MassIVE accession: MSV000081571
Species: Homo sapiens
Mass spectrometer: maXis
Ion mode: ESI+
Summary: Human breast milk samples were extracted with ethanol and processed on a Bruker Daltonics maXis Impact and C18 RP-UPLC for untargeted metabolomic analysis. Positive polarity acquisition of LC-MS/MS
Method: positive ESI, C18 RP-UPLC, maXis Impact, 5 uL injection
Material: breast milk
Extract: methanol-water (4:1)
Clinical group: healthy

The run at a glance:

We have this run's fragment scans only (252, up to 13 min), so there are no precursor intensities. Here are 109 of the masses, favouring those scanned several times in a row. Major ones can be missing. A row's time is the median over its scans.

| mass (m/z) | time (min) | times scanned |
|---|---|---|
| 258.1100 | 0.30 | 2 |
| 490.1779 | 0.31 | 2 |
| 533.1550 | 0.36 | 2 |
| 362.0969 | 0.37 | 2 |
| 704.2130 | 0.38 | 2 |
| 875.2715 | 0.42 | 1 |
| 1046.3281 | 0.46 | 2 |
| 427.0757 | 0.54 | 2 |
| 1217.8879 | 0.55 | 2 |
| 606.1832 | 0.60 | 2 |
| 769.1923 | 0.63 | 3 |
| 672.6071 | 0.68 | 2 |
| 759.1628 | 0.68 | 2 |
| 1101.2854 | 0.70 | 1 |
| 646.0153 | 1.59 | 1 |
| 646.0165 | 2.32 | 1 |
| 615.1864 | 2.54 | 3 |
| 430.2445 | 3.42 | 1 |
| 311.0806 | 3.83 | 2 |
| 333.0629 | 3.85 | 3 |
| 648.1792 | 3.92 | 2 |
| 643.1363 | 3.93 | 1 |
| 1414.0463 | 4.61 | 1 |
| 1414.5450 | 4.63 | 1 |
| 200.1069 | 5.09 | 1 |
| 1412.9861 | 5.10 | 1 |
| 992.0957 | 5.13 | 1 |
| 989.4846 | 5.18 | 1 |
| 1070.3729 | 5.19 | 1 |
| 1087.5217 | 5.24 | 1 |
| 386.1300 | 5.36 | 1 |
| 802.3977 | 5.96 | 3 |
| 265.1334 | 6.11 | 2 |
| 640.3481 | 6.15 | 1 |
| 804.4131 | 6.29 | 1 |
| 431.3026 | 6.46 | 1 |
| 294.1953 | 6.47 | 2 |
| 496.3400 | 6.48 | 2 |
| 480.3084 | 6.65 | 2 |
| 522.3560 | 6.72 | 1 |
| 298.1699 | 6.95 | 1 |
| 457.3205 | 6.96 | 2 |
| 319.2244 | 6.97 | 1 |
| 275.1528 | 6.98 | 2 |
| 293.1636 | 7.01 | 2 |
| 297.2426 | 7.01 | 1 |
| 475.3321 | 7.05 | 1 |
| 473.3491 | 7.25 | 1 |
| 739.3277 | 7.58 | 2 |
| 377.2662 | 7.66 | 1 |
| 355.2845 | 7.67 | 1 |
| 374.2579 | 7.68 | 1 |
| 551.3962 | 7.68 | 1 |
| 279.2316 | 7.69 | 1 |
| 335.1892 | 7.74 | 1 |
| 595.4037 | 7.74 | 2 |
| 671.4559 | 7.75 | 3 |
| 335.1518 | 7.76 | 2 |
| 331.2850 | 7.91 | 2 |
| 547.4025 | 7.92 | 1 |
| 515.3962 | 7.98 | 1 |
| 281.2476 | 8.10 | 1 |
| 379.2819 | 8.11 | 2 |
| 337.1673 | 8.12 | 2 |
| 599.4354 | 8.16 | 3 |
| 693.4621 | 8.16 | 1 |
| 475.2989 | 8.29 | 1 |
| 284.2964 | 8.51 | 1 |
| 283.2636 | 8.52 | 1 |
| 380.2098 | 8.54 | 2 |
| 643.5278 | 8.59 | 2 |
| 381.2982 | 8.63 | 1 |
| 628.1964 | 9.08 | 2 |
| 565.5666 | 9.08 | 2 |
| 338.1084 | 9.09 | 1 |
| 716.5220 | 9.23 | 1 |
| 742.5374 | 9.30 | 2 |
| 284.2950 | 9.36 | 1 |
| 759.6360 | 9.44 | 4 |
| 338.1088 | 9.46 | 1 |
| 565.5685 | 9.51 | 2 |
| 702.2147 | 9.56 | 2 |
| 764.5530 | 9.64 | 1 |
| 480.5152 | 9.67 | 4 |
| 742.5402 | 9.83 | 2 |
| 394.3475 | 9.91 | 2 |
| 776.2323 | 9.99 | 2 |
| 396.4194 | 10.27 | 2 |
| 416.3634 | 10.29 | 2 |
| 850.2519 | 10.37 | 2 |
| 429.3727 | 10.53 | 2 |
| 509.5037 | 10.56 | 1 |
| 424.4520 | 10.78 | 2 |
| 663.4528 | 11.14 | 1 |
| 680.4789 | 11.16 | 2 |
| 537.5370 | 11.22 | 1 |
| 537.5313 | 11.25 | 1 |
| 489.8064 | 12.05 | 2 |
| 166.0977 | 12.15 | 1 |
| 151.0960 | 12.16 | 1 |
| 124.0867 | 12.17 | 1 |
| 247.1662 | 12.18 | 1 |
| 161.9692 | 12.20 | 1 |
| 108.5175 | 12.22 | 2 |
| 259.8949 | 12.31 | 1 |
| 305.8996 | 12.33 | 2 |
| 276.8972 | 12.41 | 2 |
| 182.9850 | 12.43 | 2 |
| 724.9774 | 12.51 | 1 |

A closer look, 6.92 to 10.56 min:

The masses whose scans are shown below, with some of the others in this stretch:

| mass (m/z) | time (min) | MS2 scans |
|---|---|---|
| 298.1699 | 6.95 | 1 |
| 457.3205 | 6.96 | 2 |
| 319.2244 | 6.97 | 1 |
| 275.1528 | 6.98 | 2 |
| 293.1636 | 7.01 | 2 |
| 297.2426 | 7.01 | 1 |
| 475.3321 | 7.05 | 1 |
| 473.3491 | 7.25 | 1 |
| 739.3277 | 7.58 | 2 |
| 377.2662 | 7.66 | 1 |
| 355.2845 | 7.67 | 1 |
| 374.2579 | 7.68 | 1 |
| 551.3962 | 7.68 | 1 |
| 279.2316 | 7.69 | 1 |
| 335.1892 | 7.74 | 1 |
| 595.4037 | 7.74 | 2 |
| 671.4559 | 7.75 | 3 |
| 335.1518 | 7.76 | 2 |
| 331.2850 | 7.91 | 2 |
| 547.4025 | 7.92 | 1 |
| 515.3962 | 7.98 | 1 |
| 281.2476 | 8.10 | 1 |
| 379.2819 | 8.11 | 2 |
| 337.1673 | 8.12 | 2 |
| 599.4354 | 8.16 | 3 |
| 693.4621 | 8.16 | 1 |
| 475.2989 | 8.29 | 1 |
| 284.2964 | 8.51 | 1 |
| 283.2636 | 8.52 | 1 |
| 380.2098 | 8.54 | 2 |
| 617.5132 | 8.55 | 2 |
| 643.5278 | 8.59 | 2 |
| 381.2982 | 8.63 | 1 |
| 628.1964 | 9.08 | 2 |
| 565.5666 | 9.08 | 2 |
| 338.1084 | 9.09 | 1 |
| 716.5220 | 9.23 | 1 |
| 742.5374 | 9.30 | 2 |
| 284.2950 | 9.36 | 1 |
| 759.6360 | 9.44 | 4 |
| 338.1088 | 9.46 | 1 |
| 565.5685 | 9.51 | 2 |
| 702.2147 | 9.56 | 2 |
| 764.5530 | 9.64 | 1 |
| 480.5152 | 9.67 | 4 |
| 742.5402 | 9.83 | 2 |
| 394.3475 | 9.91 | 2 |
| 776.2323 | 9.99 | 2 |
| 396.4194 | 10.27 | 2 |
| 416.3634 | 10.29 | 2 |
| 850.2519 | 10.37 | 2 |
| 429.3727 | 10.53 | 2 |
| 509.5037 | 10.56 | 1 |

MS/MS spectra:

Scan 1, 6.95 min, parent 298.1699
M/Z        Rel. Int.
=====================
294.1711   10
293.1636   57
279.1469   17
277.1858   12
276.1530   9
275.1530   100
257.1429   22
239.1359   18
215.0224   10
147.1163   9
Unknown.

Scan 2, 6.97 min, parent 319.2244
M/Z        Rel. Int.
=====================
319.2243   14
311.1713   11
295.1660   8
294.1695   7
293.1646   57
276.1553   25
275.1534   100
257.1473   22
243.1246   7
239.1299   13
Composition C18H32NaO3+; not identified further. Another ion of the same compound would help confirm this. Much of the strong signal is not assigned to this ion.

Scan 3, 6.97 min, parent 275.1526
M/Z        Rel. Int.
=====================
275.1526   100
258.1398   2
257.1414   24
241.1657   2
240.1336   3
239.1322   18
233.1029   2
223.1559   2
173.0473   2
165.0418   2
Precursor loses H2O to 257.1414, 2 H2O to 239.1322.

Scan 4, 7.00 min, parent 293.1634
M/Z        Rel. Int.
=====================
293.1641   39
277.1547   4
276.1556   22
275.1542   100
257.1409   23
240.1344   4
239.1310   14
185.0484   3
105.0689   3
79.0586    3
Candidate ion formulas, none certain: C19H21N2O+ 0.76. The first would be C19H20N2O as [M+H]+.

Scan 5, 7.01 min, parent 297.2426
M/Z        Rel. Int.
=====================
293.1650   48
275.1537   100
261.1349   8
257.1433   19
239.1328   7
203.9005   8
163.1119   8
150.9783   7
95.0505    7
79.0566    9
Best ion formula, uncertain: C18H33O3+. This scan alone may not settle the call. Much of the strong signal is not assigned to this ion.

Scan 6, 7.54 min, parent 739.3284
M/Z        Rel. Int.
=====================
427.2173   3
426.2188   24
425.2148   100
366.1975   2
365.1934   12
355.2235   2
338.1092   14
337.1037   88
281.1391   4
Candidate ion formulas, none certain: C35H51N2O15+ 0.10.

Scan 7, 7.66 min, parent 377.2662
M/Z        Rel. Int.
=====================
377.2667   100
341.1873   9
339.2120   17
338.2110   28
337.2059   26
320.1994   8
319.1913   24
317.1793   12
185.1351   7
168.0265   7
Best ion formula, uncertain: C21H38NaO4+. Another ion of the same compound would help confirm this. Much of the strong signal is not assigned to this ion.

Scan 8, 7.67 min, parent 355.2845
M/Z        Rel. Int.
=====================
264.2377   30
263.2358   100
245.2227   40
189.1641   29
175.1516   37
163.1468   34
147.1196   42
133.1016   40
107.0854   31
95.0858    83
Likely formula C21H38O4 ([M+H]+, ion C21H39O4+).
Peak formulas, by exact mass: 95.0858 C7H11+; 107.0854 C8H11+; 133.1016 C10H13+; 189.1641 C14H21+; 263.2358 C18H31O+ loss of C3H8O3

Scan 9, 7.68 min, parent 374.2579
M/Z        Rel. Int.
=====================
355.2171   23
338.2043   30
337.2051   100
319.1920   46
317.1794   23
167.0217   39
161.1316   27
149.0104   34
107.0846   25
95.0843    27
Not annotated.

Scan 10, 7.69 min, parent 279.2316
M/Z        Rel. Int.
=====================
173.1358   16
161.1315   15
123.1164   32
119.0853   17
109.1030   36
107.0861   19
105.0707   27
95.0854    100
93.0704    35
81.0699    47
Likely the lipid FA 18:3 (C18H30O2, [M+H]+).
Peak formulas, by exact mass: 81.0699 C6H9+; 93.0704 C7H9+; 95.0854 C7H11+; 105.0707 C8H9+; 107.0861 C8H11+; 119.0853 C9H11+; 123.1164 C9H15+; 161.1315 C12H17+

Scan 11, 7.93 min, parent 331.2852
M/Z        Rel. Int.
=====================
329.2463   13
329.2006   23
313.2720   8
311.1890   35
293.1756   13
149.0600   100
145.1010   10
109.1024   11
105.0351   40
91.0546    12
Composition C19H39O4+; not identified further. This scan alone may not settle the call.

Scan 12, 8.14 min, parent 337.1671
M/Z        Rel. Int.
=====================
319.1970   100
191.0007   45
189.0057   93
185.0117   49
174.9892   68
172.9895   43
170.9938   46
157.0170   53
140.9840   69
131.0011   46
Likely metal adduct ion. This scan alone may not settle the call.

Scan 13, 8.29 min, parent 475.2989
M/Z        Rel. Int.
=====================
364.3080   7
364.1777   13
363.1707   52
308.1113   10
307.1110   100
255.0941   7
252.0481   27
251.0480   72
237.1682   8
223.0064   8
Composition C28H44O4P+; not identified further. This scan alone may not settle the call.

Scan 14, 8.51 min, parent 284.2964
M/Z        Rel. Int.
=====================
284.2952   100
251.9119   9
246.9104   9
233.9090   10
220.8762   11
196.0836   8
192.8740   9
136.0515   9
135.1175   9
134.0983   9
Best ion formula, uncertain: C18H38NO+. This scan alone may not settle the call.

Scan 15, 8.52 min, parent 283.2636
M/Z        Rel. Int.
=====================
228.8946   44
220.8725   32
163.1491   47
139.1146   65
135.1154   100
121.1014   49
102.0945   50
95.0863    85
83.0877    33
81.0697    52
Composition C18H35O2+; not identified further. Much of the strong signal is not assigned to this ion.

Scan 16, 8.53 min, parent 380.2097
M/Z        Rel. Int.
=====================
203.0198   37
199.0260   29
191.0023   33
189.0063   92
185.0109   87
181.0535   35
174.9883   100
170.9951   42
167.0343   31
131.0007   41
Likely metal adduct ion.

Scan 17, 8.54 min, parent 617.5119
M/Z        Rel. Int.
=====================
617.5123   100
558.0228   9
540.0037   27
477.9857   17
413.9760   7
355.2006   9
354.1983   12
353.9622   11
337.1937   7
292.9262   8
Composition C37H70NaO5+; not identified further. This scan alone may not settle the call.

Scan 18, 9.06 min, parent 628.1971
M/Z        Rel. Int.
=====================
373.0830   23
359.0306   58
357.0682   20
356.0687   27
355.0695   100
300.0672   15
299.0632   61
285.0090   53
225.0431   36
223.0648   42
Likely siloxane background ion.

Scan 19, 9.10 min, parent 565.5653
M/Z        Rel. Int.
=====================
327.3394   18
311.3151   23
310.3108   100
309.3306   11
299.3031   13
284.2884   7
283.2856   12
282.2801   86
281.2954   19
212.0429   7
[M+H]+ of C36H72N2O2; probably N-[2-(hexadecanoylamino)ethyl]octadecanamide, CCCCCCCCCCCCCCCCCC(=O)NCCNC(=O)CCCCCCCCCCCCCCC or a near isomer. This scan alone may not settle the call.
Peak formulas, by exact mass: 281.2954 C18H37N2+; 282.2801 C18H36NO+; 310.3108 C20H40NO+

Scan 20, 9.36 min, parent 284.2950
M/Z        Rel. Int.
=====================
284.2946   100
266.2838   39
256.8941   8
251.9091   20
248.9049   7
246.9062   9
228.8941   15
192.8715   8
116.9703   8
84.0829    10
Composition C18H38NO+; not identified further.

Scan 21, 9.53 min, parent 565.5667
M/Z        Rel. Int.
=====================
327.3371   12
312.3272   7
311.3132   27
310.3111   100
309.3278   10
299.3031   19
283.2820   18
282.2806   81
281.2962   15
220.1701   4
[M+H]+ of C36H72N2O2; probably N-[2-(hexadecanoylamino)ethyl]octadecanamide, CCCCCCCCCCCCCCCCCC(=O)NCCNC(=O)CCCCCCCCCCCCCCC or a near isomer. Class: Fatty Acyls.
Peak formulas, by exact mass: 281.2962 C18H37N2+; 282.2806 C18H36NO+; 309.3278 C20H41N2+; 310.3111 C20H40NO+; 312.3272 C20H42NO+; 327.3371 C20H43N2O+

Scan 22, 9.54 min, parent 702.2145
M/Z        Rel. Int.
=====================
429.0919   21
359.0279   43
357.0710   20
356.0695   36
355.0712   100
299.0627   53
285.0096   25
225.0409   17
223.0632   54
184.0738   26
Likely siloxane background ion.

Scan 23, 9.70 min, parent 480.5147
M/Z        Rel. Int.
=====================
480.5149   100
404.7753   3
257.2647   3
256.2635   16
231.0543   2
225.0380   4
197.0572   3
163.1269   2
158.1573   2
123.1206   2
Likely formula C32H65NO ([M+H]+, ion C32H66NO+).

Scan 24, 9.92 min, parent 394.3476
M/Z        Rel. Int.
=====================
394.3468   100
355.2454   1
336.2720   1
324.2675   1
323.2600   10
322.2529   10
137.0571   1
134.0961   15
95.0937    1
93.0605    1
[M+H]+ of C28H43N; best candidate, uncertain: DODPA, CC(C)(C)CC(C)(C)c1ccc(Nc2ccc(C(C)(C)CC(C)(C)C)cc2)cc1. Class: Benzene and substituted derivatives.
Possible structures for C28H43N [M+H]+ (probability): DODPA, CC(C)(C)CC(C)(C)c1ccc(Nc2ccc(C(C)(C)CC(C)(C)C)cc2)cc1: 0.69; CCCCCC(C)(C)c1ccc(Nc2ccc(C(C)(C)CCCCC)cc2)cc1: 0.12; CCC(C)(C)C(C)(C)c1ccc(Nc2ccc(C(C)(C)C(C)(C)CC)cc2)cc1: 0.04; none of these: 0.15
Peak formulas, by exact mass: 134.0961 C9H12N+; 322.2529 C23H32N+ loss of C5H12; 323.2600 C23H33N+•; 324.2675 C23H34N+ loss of C5H10; 394.3468 C28H44N+ (precursor)

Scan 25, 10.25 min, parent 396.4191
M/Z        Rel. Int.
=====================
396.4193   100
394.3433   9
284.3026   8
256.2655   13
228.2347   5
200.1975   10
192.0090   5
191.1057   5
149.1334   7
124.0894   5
Composition C26H54NO+; not identified further. This scan alone may not settle the call.

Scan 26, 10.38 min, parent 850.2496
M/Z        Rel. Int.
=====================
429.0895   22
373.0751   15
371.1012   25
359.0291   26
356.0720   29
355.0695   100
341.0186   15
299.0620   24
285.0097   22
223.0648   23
Likely siloxane background ion.

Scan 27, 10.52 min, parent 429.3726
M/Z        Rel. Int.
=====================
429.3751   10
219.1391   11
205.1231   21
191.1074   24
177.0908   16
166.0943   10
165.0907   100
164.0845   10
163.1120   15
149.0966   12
Likely formula C29H48O2 ([M+H]+, ion C29H49O2+). Class: Prenol lipids.
Peak formulas, by exact mass: 149.0966 C10H13O+; 163.1120 C11H15O+; 165.0907 C10H13O2+; 177.0908 C11H13O2+; 191.1074 C12H15O2+; 205.1231 C13H17O2+; 429.3751 C29H49O2+ (precursor)

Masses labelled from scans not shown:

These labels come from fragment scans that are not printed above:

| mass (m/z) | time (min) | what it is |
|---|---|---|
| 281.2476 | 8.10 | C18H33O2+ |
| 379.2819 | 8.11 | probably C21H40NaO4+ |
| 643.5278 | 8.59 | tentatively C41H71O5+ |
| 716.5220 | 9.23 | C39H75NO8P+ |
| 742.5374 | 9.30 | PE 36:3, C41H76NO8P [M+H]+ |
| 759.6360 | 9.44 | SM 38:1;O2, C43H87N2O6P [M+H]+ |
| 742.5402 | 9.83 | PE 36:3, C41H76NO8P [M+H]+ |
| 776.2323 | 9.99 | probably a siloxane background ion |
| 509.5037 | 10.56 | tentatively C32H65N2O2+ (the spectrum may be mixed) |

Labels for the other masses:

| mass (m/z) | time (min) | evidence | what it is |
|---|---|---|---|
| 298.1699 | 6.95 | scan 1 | no label |
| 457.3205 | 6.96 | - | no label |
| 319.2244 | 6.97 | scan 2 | probably C18H32NaO3+ (the spectrum may be mixed) |
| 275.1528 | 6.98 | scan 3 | no label |
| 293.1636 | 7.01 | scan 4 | no label |
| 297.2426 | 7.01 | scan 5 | tentatively C18H33O3+ (the spectrum may be mixed) |
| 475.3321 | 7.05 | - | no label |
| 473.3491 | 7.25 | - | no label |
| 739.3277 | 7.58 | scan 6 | no label |
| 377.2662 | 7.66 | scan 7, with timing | probably [M+Na]+ of the molecule that gives 355.2845 (C21H38O4) |
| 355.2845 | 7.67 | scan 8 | probably C21H38O4 [M+H]+ |
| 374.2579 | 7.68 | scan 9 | no label |
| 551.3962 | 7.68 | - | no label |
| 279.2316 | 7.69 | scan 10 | likely FA 18:3, C18H30O2 [M+H]+ |
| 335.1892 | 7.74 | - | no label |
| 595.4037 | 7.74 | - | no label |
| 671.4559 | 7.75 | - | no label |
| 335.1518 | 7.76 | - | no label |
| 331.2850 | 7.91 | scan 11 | probably C19H39O4+ |
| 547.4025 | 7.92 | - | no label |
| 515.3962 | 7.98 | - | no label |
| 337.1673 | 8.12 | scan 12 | probably a metal adduct ion |
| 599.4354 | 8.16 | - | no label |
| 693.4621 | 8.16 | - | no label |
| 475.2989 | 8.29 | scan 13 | probably C28H44O4P+ |
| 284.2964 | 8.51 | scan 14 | tentatively C18H38NO+ |
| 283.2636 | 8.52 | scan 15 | probably C18H35O2+ (the spectrum may be mixed) |
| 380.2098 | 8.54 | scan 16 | probably a metal adduct ion |
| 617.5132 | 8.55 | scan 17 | probably C37H70NaO5+ |
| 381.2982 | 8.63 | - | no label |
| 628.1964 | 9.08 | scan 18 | probably a siloxane background ion |
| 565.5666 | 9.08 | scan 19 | likely N-[2-(hexadecanoylamino)ethyl]octadecanamide or an isomer, C36H72N2O2 [M+H]+, usually a lab contaminant |
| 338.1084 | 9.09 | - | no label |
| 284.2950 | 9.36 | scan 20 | probably C18H38NO+ |
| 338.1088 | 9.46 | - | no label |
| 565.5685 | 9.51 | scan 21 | likely N-[2-(hexadecanoylamino)ethyl]octadecanamide or an isomer, C36H72N2O2 [M+H]+, usually a lab contaminant |
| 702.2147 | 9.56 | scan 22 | probably a siloxane background ion |
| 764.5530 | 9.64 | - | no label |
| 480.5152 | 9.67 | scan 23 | probably C32H65NO [M+H]+ |
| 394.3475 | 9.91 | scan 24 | tentatively DODPA, C28H43N [M+H]+, usually a lab contaminant |
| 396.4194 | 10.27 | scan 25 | probably C26H54NO+ |
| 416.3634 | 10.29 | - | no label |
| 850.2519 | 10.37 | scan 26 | probably a siloxane background ion |
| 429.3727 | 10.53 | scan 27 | probably C29H48O2 [M+H]+ |

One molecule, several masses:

- At 7.67 min, 2 masses probably come from one molecule, C21H38O4: 355.2845 [M+H]+ and 377.2662 [M+Na]+.